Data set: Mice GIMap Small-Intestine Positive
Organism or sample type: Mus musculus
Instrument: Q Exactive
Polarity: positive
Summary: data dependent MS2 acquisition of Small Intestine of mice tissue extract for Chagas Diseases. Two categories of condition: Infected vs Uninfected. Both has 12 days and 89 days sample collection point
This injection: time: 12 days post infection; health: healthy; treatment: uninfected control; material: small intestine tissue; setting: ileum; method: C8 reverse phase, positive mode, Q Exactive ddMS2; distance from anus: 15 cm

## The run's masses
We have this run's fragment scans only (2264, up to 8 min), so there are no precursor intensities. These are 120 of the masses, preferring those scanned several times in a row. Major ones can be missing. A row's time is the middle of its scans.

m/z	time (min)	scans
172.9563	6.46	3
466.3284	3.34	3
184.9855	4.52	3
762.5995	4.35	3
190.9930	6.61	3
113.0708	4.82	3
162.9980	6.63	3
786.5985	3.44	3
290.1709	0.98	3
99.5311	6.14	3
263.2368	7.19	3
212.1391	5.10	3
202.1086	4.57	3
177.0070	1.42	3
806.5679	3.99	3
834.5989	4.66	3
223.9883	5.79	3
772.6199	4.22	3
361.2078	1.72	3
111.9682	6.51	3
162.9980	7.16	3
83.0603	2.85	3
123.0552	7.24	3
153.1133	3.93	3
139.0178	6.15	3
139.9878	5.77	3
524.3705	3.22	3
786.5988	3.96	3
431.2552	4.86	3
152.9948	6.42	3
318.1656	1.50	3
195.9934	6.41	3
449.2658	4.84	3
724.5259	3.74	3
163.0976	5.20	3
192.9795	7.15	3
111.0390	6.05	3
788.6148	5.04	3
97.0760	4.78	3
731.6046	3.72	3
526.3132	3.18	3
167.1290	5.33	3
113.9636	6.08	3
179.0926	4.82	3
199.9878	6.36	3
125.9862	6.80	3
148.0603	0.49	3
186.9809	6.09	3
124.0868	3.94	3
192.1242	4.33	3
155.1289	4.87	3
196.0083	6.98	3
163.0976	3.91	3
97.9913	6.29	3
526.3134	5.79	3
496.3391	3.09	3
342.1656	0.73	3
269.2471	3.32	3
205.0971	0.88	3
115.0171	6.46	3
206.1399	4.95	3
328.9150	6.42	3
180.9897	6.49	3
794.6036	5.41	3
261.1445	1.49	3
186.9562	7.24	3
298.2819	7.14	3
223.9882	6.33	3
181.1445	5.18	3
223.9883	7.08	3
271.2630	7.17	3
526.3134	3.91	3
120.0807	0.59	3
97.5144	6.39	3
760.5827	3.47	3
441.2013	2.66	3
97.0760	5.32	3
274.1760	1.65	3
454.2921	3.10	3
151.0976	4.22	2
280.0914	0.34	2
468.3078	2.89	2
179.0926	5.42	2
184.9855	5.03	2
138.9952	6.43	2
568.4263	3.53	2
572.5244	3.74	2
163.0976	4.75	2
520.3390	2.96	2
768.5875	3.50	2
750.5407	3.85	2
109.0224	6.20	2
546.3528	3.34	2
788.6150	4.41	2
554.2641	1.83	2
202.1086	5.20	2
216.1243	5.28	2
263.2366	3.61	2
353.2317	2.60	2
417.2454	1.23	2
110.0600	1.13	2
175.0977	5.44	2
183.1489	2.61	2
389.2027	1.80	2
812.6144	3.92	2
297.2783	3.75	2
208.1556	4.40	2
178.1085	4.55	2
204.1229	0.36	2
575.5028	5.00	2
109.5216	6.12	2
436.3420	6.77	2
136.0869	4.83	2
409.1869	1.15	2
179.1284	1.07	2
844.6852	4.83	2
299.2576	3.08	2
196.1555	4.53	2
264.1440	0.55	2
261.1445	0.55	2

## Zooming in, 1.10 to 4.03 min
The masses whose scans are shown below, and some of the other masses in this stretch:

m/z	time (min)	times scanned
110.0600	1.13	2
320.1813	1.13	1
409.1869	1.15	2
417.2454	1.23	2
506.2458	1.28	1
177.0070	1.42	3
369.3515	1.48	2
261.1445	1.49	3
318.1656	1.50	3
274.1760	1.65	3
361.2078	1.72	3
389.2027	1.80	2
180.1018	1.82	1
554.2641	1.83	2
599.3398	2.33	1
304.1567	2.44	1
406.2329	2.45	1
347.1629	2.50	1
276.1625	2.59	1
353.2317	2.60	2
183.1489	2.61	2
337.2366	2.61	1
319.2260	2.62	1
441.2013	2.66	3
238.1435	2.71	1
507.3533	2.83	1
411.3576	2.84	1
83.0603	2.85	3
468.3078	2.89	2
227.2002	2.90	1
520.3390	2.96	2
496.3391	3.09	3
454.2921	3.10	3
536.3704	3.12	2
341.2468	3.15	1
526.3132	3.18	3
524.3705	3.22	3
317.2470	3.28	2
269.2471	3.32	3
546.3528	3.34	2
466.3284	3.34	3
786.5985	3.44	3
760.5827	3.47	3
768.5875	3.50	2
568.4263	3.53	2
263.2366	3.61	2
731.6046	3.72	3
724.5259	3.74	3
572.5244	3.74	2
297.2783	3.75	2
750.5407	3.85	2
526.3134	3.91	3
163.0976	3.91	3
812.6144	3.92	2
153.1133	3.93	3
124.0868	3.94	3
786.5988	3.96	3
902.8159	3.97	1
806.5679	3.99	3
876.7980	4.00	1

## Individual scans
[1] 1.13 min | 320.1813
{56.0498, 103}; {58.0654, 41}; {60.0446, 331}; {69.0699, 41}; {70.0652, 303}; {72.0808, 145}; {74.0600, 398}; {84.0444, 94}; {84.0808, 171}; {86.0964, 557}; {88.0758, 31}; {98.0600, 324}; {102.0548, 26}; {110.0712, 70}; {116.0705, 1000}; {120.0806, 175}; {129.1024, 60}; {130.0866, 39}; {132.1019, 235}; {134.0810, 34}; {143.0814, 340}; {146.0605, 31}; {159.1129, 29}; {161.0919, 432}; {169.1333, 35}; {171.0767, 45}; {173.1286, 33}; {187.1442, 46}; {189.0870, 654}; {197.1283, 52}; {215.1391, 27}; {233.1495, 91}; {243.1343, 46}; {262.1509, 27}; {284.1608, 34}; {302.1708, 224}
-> C13H26N3O6+; most likely C13H25N3O6 as [M+H]+. No structure assigned.
Peaks: 302.1708: C13H24N3O5+ (H2O lost); 243.1343: C11H19N2O4+ (C2H7NO2 lost); 233.1495: C10H21N2O4+ (C3H5NO2 lost); 197.1283: C10H17N2O2+; 189.0870: C7H13N2O4+; 187.1442: C9H19N2O2+; 171.0767: C7H11N2O3+; 161.0919: C6H13N2O3+; 143.0814: C6H11N2O2+; 132.1019: C6H14NO2+; 129.1024: C6H13N2O+; 120.0806: C8H10N+; 116.0705: C5H10NO2+; 110.0712: C5H8N3+; 98.0600: C5H8NO+; 86.0964: C5H12N+; 84.0808: C5H10N+; 84.0444: C4H6NO+; 74.0600: C3H8NO+; 72.0808: C4H10N+; 70.0652: C4H8N+; 69.0699: C5H9+; 60.0446: C2H6NO+; 58.0654: C3H8N+; 56.0498: C3H6N+
Candidates for C13H25N3O6 [M+H]+, with the chance of each: Ser-Thr-Ile, CCC(C)C(NC(=O)C(NC(=O)C(N)CO)C(C)O)C(=O)O: 0.11; Ser-Thr-Leu, CC(C)CC(NC(=O)C(NC(=O)C(N)CO)C(C)O)C(=O)O: 0.09; not listed: 0.80

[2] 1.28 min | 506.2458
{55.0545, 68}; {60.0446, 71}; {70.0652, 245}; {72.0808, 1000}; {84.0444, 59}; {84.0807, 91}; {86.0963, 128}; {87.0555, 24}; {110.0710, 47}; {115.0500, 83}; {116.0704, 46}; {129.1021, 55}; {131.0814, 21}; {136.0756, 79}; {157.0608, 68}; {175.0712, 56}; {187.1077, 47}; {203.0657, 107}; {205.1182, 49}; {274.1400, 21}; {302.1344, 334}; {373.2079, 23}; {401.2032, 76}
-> C20H36N5O10+; most likely C20H35N5O10 as [M+H]+. No structure assigned.
Peaks: 401.2032: C17H29N4O7+; 302.1344: C12H20N3O6+; 205.1182: C8H17N2O4+; 203.0657: C7H11N2O5+; 187.1077: C8H15N2O3+; 175.0712: C6H11N2O4+; 157.0608: C6H9N2O3+; 136.0756: C8H10NO+; 129.1021: C6H13N2O+; 116.0704: C5H10NO2+; 115.0500: C4H7N2O2+; 110.0710: C5H8N3+; 86.0963: C5H12N+; 84.0807: C5H10N+; 84.0444: C4H6NO+; 72.0808: C4H10N+; 70.0652: C4H8N+; 60.0446: C2H6NO+; 55.0545: C4H7+
Candidates for C20H35N5O10 [M+H]+, with the chance of each: CC(C)C(NC(=O)C(CO)NC(=O)C(N)CC(=O)O)C(=O)NC(C(=O)NC(CO)C(=O)O)C(C)C (in silico): 0.13; not listed: 0.87

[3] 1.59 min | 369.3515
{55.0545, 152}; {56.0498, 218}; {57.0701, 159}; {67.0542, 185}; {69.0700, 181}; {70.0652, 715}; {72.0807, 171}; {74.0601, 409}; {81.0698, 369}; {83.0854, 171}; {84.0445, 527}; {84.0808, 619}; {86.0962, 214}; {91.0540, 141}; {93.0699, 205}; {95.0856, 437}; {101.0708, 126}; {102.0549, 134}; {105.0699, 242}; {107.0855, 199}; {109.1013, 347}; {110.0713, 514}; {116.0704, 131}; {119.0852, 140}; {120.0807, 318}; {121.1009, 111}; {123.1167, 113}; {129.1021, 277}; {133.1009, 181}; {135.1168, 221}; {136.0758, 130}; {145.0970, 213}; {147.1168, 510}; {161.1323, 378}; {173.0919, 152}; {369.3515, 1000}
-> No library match. Formula: undetermined. By mass alone: 161.1323 C12H17+, 147.1168 C11H15+, 145.0970 C6H13N2O2+, 136.0758 C8H10NO+, 135.1168 C10H15+, 133.1009 C10H13+, 129.1021 C6H13N2O+, 123.1167 C9H15+, 121.1009 C9H13+, 120.0807 C8H10N+, 119.0852 C9H11+, 116.0704 C5H10NO2+, 110.0713 C5H8N3+, 109.1013 C8H13+, 107.0855 C8H11+, 105.0699 C8H9+, 102.0549 C4H8NO2+, 101.0708 C4H9N2O+, 95.0856 C7H11+, 93.0699 C7H9+, 91.0540 C7H7+, 86.0962 C5H12N+, 84.0808 C5H10N+, 84.0445 C4H6NO+, 83.0854 C6H11+, 81.0698 C6H9+, 74.0601 C3H8NO+, 72.0807 C4H10N+, 70.0652 C4H8N+, 69.0700 C5H9+, 67.0542 C5H7+, 57.0701 C4H9+, 56.0498 C3H6N+, 55.0545 C4H7+. Often a marker: 136.0758 (tyrosine immonium), 120.0807 (phenylalanine immonium), 110.0713 (histidine immonium); isomers are possible.

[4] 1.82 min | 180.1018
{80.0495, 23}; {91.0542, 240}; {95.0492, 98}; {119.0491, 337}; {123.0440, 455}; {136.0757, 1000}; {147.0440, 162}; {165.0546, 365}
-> Ion formula C10H14NO2+; adduct and structure open. May be an in-source fragment.
Peaks: 136.0757: C8H10NO+ (C2H4O lost); 123.0440: C7H7O2+ (C3H7N lost); 119.0491: C8H7O+ (C2H7NO lost); 95.0492: C6H7O+ (C4H7NO lost); 91.0542: C7H7+ (C3H7NO2 lost)

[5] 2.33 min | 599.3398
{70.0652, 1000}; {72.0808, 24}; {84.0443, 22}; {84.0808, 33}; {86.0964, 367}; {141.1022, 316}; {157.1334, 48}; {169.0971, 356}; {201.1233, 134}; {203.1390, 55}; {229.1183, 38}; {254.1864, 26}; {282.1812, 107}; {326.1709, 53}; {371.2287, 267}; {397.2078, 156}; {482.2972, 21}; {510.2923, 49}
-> C27H47N6O9+; most likely C27H46N6O9 as [M+H]+. No structure assigned. Class: Polypeptides.
Peaks: 510.2923: C24H40N5O7+ (C3H7NO2 lost); 397.2078: C18H29N4O6+; 326.1709: C15H24N3O5+; 282.1812: C14H24N3O3+; 203.1390: C9H19N2O3+; 201.1233: C9H17N2O3+; 169.0971: C8H13N2O2+; 157.1334: C8H17N2O+; 141.1022: C7H13N2O+; 86.0964: C5H12N+; 70.0652: C4H8N+

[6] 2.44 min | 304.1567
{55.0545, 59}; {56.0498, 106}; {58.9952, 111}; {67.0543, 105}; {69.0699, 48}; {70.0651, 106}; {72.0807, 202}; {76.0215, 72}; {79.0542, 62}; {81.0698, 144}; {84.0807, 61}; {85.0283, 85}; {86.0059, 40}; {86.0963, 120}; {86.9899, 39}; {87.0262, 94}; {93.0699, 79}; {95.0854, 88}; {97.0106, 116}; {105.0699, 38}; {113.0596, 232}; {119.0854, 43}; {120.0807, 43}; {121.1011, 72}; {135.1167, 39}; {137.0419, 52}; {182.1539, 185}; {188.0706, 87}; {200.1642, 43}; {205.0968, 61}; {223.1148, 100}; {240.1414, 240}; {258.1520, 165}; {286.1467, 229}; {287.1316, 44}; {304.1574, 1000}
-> C14H26NO4S+; most likely C14H25NO4S as [M+H]+. No structure assigned.
Peaks: 304.1574: C14H26NO4S+ precursor; 287.1316: C14H23O4S+ (NH3 lost); 286.1467: C14H24NO3S+ (H2O lost); 258.1520: C13H24NO2S+ (CH2O2 lost); 240.1414: C13H22NOS+ (CH2O2 + H2O lost); 223.1148: C13H19OS+; 200.1642: C11H22NO2+; 182.1539: C11H20NO+; 137.0419: C8H9S+; 135.1167: C10H15+; 121.1011: C9H13+; 120.0807: C8H10N+; 119.0854: C9H11+; 113.0596: C6H9O2+; 105.0699: C8H9+; 97.0106: C5H5S+; 95.0854: C7H11+; 93.0699: C7H9+; 87.0262: C4H7S+; 86.9899: C3H3OS+; 86.0963: C5H12N+; 86.0059: C3H4NS+; 85.0283: C4H5O2+; 84.0807: C5H10N+; 81.0698: C6H9+; 79.0542: C6H7+; 76.0215: C2H6NS+; 72.0807: C4H10N+; 70.0651: C4H8N+; 69.0699: C5H9+; 67.0543: C5H7+; 58.9952: C2H3S+; 56.0498: C3H6N+; 55.0545: C4H7+
Candidates for C14H25NO4S [M+H]+, with the chance of each: O=C(O)CCCCCCCCCC1NC(C(=O)O)CS1 (in silico): 0.16; O=C(O)CCCCCCCC=CCNC(CS)C(=O)O (in silico): 0.03; not listed: 0.81

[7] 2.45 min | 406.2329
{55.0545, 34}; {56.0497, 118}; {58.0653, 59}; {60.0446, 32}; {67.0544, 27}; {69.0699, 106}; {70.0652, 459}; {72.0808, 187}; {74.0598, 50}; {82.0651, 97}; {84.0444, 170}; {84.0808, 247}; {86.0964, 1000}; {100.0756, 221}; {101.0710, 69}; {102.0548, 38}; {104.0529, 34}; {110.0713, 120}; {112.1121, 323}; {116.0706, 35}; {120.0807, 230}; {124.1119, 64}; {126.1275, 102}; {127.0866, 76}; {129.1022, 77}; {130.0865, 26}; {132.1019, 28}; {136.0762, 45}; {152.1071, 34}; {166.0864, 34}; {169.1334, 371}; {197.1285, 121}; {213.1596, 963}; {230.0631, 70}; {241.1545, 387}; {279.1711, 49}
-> C21H32N3O5+; most likely C21H31N3O5 as [M+H]+. No structure assigned.
Peaks: 279.1711: C15H23N2O3+; 241.1545: C12H21N2O3+; 213.1596: C11H21N2O2+; 197.1285: C10H17N2O2+; 169.1334: C9H17N2O+; 136.0762: C8H10NO+; 129.1022: C6H13N2O+; 127.0866: C6H11N2O+; 126.1275: C8H16N+; 124.1119: C8H14N+; 120.0807: C8H10N+; 112.1121: C7H14N+; 110.0713: C5H8N3+; 101.0710: C4H9N2O+; 100.0756: C5H10NO+; 86.0964: C5H12N+; 84.0808: C5H10N+; 84.0444: C4H6NO+; 82.0651: C5H8N+; 74.0598: C3H8NO+; 72.0808: C4H10N+; 70.0652: C4H8N+; 69.0699: C5H9+; 58.0653: C3H8N+; 56.0497: C3H6N+

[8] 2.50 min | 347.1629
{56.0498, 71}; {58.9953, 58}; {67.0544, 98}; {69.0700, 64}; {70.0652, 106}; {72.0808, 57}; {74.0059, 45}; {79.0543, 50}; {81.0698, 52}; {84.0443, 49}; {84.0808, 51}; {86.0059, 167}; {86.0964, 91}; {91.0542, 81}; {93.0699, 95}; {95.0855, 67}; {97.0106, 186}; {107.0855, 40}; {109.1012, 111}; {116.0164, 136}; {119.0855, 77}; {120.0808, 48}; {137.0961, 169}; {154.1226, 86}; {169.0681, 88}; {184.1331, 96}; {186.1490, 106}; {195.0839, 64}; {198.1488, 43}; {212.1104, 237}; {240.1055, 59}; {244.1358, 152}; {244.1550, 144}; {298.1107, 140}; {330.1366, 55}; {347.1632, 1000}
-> Best formula C15H26N2O5S as [M+H]+; not identified further.
Peaks: 347.1632: C15H27N2O5S+ precursor; 330.1366: C15H24NO5S+ (NH3 lost); 298.1107: C14H20NO4S+; 244.1550: C12H22NO4+; 244.1358: C12H22NO2S+; 240.1055: C12H18NO2S+; 212.1104: C11H18NOS+; 198.1488: C11H20NO2+; 195.0839: C11H15OS+; 186.1490: C10H20NO2+; 184.1331: C10H18NO2+; 169.0681: C9H13OS+; 154.1226: C9H16NO+; 137.0961: C9H13O+; 120.0808: C8H10N+; 119.0855: C9H11+; 116.0164: C4H6NOS+; 109.1012: C8H13+; 107.0855: C8H11+; 97.0106: C5H5S+; 95.0855: C7H11+; 93.0699: C7H9+; 91.0542: C7H7+; 86.0964: C5H12N+; 86.0059: C3H4NS+; 84.0808: C5H10N+; 84.0443: C4H6NO+; 81.0698: C6H9+; 79.0543: C6H7+; 74.0059: C2H4NS+; 72.0808: C4H10N+; 70.0652: C4H8N+; 69.0700: C5H9+; 67.0544: C5H7+; 58.9953: C2H3S+; 56.0498: C3H6N+

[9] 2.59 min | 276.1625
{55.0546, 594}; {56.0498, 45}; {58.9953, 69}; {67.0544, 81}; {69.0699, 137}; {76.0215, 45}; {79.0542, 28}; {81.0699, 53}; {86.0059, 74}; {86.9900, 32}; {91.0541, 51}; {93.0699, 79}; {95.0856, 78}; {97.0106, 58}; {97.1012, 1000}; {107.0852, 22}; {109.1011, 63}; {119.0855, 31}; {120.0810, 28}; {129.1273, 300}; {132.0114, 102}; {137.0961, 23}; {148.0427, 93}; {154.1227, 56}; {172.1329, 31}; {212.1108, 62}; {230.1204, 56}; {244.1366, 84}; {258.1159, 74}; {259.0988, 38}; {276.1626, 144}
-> C13H26NO3S+; most likely C13H25NO3S as [M+H]+. No structure assigned.
Peaks: 276.1626: C13H26NO3S+ precursor; 244.1366: C12H22NO2S+ (CH4O lost); 230.1204: C11H20NO2S+ (C2H6O lost); 212.1108: C11H18NOS+; 154.1227: C9H16NO+; 148.0427: C5H10NO2S+; 132.0114: C4H6NO2S+; 129.1273: C8H17O+; 109.1011: C8H13+; 97.1012: C7H13+; 97.0106: C5H5S+; 95.0856: C7H11+; 93.0699: C7H9+; 91.0541: C7H7+; 86.0059: C3H4NS+; 81.0699: C6H9+; 76.0215: C2H6NS+; 69.0699: C5H9+; 67.0544: C5H7+; 58.9953: C2H3S+; 56.0498: C3H6N+; 55.0546: C4H7+

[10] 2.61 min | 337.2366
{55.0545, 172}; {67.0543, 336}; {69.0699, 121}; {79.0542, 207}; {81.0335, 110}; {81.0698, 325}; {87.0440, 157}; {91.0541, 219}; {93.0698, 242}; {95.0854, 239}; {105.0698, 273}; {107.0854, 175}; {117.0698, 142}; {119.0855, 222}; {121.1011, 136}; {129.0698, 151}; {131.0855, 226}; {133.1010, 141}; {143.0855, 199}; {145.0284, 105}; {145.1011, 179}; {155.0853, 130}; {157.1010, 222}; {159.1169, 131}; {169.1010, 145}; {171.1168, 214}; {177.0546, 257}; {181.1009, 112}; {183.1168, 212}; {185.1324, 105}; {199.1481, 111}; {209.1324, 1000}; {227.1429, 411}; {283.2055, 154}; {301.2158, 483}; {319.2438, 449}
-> [M+H]+ of C20H32O4, probably PGB1, CCCCCC(O)C=CC1=C(CCCCCCC(=O)O)C(=O)CC1.
Peaks: 301.2158: C20H29O2+ (2 H2O lost); 283.2055: C20H27O+ (3 H2O lost); 185.1324: C14H17+; 183.1168: C14H15+; 181.1009: C14H13+; 177.0546: C10H9O3+; 171.1168: C13H15+; 169.1010: C13H13+; 159.1169: C12H15+; 157.1010: C12H13+; 155.0853: C12H11+; 145.1011: C11H13+; 145.0284: C9H5O2+; 143.0855: C11H11+; 133.1010: C10H13+; 131.0855: C10H11+; 129.0698: C10H9+; 121.1011: C9H13+; 119.0855: C9H11+; 117.0698: C9H9+; 107.0854: C8H11+; 105.0698: C8H9+; 95.0854: C7H11+; 93.0698: C7H9+; 91.0541: C7H7+; 87.0440: C4H7O2+ from *CCCC(=O)O; 81.0698: C6H9+; 81.0335: C5H5O+; 79.0542: C6H7+; 69.0699: C5H9+; 67.0543: C5H7+; 55.0545: C4H7+
Candidates, with the chance of each: PGB1, CCCCCC(O)C=CC1=C(CCCCCCC(=O)O)C(=O)CC1 as [M+H]+: 0.81; dinoprost, CCCCCC(O)C=CC1C(O)CC(O)C1CC=CCCCC(=O)O as [M+H-H2O]+: 0.10; not listed: 0.09

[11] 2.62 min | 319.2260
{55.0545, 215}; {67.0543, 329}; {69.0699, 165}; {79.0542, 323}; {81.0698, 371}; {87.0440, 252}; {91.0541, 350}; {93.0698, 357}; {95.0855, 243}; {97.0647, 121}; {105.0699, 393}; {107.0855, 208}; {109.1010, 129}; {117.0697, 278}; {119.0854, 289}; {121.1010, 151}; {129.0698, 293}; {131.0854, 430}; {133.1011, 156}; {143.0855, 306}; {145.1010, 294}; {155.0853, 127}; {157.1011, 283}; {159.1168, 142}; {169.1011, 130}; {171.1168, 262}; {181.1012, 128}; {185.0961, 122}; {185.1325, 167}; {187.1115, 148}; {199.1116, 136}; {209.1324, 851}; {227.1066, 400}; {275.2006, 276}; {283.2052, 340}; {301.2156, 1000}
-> Appears at about the same time as scan 10, and the two masses fit one molecule, C20H32O4, as [M+H]+ there and [M+H-H2O]+ here. So this ion is probably C20H31O3+.
Peaks: 301.2156: C20H29O2+ (H2O lost); 283.2052: C20H27O+ (2 H2O lost); 275.2006: C18H27O2+ (C2H4O lost); 187.1115: C13H15O+; 185.1325: C14H17+; 171.1168: C13H15+; 169.1011: C13H13+; 159.1168: C12H15+; 157.1011: C12H13+; 155.0853: C12H11+; 145.1010: C11H13+; 143.0855: C11H11+; 133.1011: C10H13+; 131.0854: C10H11+; 129.0698: C10H9+; 121.1010: C9H13+; 119.0854: C9H11+; 117.0697: C9H9+; 109.1010: C8H13+; 107.0855: C8H11+; 105.0699: C8H9+; 97.0647: C6H9O+; 95.0855: C7H11+; 93.0698: C7H9+; 91.0541: C7H7+; 87.0440: C4H7O2+; 81.0698: C6H9+; 79.0542: C6H7+; 69.0699: C5H9+; 67.0543: C5H7+; 55.0545: C4H7+

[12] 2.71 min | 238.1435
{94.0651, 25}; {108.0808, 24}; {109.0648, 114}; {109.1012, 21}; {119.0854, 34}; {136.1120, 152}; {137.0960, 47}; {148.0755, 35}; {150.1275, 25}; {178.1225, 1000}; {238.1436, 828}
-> C13H20NO3+; most likely C13H19NO3 as [M+H]+. No structure assigned. Class: Azoles.
Peaks: 238.1436: C13H20NO3+ precursor; 178.1225: C11H16NO+ (C2H4O2 lost); 137.0960: C9H13O+; 136.1120: C9H14N+; 109.0648: C7H9O+

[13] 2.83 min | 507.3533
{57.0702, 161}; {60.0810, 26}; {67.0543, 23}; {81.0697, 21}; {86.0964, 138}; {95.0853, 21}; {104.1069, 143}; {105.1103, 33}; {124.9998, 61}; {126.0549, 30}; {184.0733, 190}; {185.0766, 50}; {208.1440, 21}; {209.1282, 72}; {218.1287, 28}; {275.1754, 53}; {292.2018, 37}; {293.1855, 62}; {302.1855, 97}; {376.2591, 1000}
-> Ion formula probably C25H48N4NaO5+. This ion alone may not settle the call.
Peaks: 293.1855: C16H25N2O3+; 275.1754: C16H23N2O2+; 209.1282: C11H17N2O2+; 104.1069: C5H14NO+; 86.0964: C5H12N+; 57.0702: C4H9+

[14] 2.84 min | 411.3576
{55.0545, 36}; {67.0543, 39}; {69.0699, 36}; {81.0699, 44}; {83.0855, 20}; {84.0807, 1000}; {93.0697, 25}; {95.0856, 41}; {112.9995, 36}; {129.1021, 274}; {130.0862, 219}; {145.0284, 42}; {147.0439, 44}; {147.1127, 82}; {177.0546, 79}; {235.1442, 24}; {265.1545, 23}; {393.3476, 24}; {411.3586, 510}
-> C24H47N2O3+; most likely C24H46N2O3 as [M+H]+. No structure assigned. Class: Carboxylic acids and derivatives.
Peaks: 411.3586: C24H47N2O3+ precursor; 147.1127: C6H15N2O2+; 147.0439: C9H7O2+; 130.0862: C6H12NO2+; 129.1021: C6H13N2O+; 95.0856: C7H11+; 84.0807: C5H10N+; 81.0699: C6H9+

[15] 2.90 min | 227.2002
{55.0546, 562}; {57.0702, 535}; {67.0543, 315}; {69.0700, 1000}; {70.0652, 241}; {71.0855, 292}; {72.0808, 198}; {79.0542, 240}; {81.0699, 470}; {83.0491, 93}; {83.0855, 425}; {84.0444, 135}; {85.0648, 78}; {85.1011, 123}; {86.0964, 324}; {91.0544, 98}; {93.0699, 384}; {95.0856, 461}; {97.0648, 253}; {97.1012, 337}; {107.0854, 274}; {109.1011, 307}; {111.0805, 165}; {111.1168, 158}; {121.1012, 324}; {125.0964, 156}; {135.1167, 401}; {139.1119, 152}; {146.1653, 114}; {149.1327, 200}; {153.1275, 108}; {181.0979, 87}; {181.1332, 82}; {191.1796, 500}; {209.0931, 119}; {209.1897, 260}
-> FA 14:1, C14H26O2, [M+H]+ (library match).
Peaks: 209.1897: C14H25O+ (H2O lost); 191.1796: C14H23+ (2 H2O lost); 153.1275: C10H17O+ (C4H10O lost); 149.1327: C11H17+; 139.1119: C9H15O+ (C5H12O lost); 125.0964: C8H13O+; 121.1012: C9H13+; 111.1168: C8H15+; 111.0805: C7H11O+; 109.1011: C8H13+; 107.0854: C8H11+; 97.1012: C7H13+; 97.0648: C6H9O+; 95.0856: C7H11+; 93.0699: C7H9+; 85.1011: C6H13+; 85.0648: C5H9O+; 83.0855: C6H11+; 83.0491: C5H7O+; 81.0699: C6H9+; 79.0542: C6H7+; 71.0855: C5H11+; 69.0700: C5H9+; 67.0543: C5H7+; 57.0702: C4H9+; 55.0546: C4H7+

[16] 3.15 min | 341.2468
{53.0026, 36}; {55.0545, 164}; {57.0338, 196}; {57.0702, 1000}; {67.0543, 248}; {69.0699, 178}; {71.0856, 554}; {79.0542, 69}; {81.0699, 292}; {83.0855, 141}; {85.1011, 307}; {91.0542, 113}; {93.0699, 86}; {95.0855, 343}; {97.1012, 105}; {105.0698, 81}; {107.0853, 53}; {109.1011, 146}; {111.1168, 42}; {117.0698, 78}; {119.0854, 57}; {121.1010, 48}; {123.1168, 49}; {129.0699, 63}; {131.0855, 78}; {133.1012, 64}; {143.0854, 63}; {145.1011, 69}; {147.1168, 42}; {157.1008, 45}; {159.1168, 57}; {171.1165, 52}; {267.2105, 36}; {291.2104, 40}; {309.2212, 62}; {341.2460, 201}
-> Ion formula probably C23H33O2+.
Peaks: 341.2460: C23H33O2+ precursor; 309.2212: C22H29O+ (CH4O lost); 171.1165: C13H15+; 159.1168: C12H15+; 157.1008: C12H13+; 147.1168: C11H15+; 145.1011: C11H13+; 143.0854: C11H11+; 133.1012: C10H13+; 131.0855: C10H11+; 129.0699: C10H9+; 123.1168: C9H15+; 121.1010: C9H13+; 119.0854: C9H11+; 117.0698: C9H9+; 111.1168: C8H15+; 109.1011: C8H13+; 107.0853: C8H11+; 105.0698: C8H9+; 97.1012: C7H13+; 95.0855: C7H11+; 93.0699: C7H9+; 91.0542: C7H7+; 85.1011: C6H13+; 83.0855: C6H11+; 81.0699: C6H9+; 79.0542: C6H7+; 71.0856: C5H11+; 69.0699: C5H9+; 67.0543: C5H7+; 57.0702: C4H9+; 57.0338: C3H5O+; 55.0545: C4H7+

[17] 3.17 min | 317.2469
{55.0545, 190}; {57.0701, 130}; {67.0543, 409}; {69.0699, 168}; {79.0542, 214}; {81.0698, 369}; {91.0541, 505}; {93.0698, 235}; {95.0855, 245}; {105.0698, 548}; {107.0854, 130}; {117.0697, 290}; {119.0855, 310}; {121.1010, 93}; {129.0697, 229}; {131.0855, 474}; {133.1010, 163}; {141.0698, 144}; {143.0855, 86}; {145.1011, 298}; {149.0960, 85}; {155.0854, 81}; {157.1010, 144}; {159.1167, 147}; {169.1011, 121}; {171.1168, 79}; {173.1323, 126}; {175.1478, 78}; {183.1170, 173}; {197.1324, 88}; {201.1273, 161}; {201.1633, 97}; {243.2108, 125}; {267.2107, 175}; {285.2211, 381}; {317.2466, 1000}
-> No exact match. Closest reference: FA 20:4;O ([M+H-H2O]+ 303.2319), shifted by +14.0157 (+CH2). (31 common, 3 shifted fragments) Ion formula C21H33O2+. Likely change: one more CH2 (methylated form or homolog). The scaffold is a hypothesis.
Peaks: 317.2466: C21H33O2+ precursor; 285.2211: C20H29O+ (CH4O lost); 201.1633: C15H21+; 201.1273: C14H17O+; 175.1478: C13H19+; 173.1323: C13H17+; 171.1168: C13H15+; 159.1167: C12H15+; 157.1010: C12H13+; 149.0960: C10H13O+; 145.1011: C11H13+; 143.0855: C11H11+; 133.1010: C10H13+; 131.0855: C10H11+; 129.0697: C10H9+; 121.1010: C9H13+; 119.0855: C9H11+; 117.0697: C9H9+; 107.0854: C8H11+; 105.0698: C8H9+; 95.0855: C7H11+; 93.0698: C7H9+; 91.0541: C7H7+; 81.0698: C6H9+; 79.0542: C6H7+; 69.0699: C5H9+; 67.0543: C5H7+; 57.0701: C4H9+; 55.0545: C4H7+

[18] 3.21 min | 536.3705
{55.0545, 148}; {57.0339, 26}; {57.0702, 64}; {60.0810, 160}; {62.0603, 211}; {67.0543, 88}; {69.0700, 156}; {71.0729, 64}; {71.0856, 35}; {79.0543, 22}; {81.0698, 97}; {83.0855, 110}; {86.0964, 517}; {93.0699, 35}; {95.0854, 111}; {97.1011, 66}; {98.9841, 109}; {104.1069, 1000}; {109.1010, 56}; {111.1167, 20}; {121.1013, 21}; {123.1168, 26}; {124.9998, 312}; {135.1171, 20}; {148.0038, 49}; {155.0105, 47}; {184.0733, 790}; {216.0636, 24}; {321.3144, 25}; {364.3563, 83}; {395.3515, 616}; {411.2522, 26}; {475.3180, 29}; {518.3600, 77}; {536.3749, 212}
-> Ion formula C27H55NO7P+; adduct and structure open.
Peaks: 536.3749: C27H55NO7P+ precursor; 518.3600: C27H53NO6P+ (H2O lost); 395.3515: C25H47O3+; 364.3563: C24H46NO+; 184.0733: C5H15NO4P+; 155.0105: C3H8O5P+; 124.9998: C2H6O4P+; 109.1010: C8H13+; 104.1069: C5H14NO+; 98.9841: H4O4P+; 97.1011: C7H13+; 95.0854: C7H11+; 86.0964: C5H12N+; 83.0855: C6H11+; 81.0698: C6H9+; 69.0700: C5H9+; 67.0543: C5H7+; 62.0603: C2H8NO+; 60.0810: C3H10N+; 57.0702: C4H9+; 55.0545: C4H7+

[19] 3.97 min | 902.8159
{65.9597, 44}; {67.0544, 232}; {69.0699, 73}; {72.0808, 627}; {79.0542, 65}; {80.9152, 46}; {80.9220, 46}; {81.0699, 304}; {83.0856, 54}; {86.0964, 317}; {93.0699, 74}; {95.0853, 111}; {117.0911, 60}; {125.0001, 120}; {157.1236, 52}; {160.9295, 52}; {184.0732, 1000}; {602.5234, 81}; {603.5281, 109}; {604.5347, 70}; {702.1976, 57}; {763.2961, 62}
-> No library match. Formula: undetermined. By mass alone: 117.0911 C6H13O2+, 95.0853 C7H11+, 93.0699 C7H9+, 86.0964 C5H12N+, 83.0856 C6H11+, 81.0699 C6H9+, 79.0542 C6H7+, 72.0808 C4H10N+, 69.0699 C5H9+, 67.0544 C5H7+.

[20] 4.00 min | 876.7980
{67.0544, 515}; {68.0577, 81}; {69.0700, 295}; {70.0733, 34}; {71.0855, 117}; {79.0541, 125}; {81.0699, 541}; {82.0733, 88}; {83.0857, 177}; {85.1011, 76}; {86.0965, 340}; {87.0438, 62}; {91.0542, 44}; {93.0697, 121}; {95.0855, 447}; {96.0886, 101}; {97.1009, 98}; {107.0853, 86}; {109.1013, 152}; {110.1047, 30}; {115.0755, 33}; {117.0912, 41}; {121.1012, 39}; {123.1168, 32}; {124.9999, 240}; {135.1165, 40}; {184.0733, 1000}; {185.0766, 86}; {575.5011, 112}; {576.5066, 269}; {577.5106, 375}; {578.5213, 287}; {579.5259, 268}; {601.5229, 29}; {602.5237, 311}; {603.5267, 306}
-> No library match. Formula: undetermined. By mass alone: 109.1013 C8H13+, 107.0853 C8H11+, 97.1009 C7H13+, 95.0855 C7H11+, 93.0697 C7H9+, 87.0438 C4H7O2+, 86.0965 C5H12N+, 85.1011 C6H13+, 83.0857 C6H11+, 81.0699 C6H9+, 79.0541 C6H7+, 71.0855 C5H11+, 69.0700 C5H9+, 67.0544 C5H7+.

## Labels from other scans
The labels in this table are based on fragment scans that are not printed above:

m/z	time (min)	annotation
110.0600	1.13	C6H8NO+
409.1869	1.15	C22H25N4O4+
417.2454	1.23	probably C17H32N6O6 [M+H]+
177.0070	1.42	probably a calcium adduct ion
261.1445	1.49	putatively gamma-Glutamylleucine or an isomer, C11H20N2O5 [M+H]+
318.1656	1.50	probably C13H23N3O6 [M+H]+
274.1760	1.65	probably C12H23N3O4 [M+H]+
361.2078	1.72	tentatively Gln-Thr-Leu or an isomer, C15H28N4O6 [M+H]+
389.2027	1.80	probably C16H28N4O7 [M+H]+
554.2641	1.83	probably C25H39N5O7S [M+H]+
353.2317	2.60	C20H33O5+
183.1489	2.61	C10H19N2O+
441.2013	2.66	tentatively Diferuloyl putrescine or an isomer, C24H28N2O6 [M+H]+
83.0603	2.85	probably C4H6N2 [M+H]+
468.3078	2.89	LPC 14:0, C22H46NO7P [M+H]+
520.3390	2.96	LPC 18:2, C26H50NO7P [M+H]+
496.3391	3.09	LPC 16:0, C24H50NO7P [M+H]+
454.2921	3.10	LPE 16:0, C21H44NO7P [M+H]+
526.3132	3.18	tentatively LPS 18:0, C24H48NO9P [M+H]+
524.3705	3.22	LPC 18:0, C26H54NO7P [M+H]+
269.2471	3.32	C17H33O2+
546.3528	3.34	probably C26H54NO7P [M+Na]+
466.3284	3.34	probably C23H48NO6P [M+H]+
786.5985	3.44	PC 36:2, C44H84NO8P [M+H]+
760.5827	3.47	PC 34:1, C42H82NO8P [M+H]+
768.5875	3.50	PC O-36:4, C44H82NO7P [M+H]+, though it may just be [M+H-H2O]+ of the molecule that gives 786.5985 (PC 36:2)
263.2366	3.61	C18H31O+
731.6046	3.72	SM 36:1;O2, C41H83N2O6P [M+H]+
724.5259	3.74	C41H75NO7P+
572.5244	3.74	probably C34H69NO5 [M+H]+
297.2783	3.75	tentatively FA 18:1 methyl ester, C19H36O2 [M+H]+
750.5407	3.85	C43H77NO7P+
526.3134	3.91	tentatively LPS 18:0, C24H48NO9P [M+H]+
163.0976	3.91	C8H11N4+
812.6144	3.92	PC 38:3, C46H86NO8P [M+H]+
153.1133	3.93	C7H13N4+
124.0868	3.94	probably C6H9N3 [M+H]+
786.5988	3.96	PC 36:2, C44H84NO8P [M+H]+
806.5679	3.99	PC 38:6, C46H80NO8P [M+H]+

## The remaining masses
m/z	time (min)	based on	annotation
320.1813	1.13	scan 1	probably C13H25N3O6 [M+H]+
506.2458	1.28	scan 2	probably C20H35N5O10 [M+H]+
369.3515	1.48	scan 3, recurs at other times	unknown (perhaps background, or a peak's tail)
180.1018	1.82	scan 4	C10H14NO2+
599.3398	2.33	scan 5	probably C27H46N6O9 [M+H]+
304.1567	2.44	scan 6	probably C14H25NO4S [M+H]+
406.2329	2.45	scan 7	probably C21H31N3O5 [M+H]+
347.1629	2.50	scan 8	probably C15H26N2O5S [M+H]+
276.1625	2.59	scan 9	probably C13H25NO3S [M+H]+
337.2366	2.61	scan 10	likely PGB1, C20H32O4 [M+H]+
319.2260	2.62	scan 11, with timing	probably [M+H-H2O]+ of the molecule that gives 337.2366 (likely PGB1)
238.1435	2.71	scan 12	probably C13H19NO3 [M+H]+
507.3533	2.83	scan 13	tentatively C25H48N4NaO5+
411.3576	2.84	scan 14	probably C24H46N2O3 [M+H]+
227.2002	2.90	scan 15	putatively FA 14:1, C14H26O2 [M+H]+
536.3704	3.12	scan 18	C27H55NO7P+
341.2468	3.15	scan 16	tentatively C23H33O2+
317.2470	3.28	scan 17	C21H33O2+
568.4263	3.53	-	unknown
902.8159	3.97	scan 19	unknown
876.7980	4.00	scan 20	unknown

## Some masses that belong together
- At 2.61 min, 2 masses probably come from one molecule, likely PGB1 (C20H32O4): 337.2366 [M+H]+ and 319.2260 [M+H-H2O]+.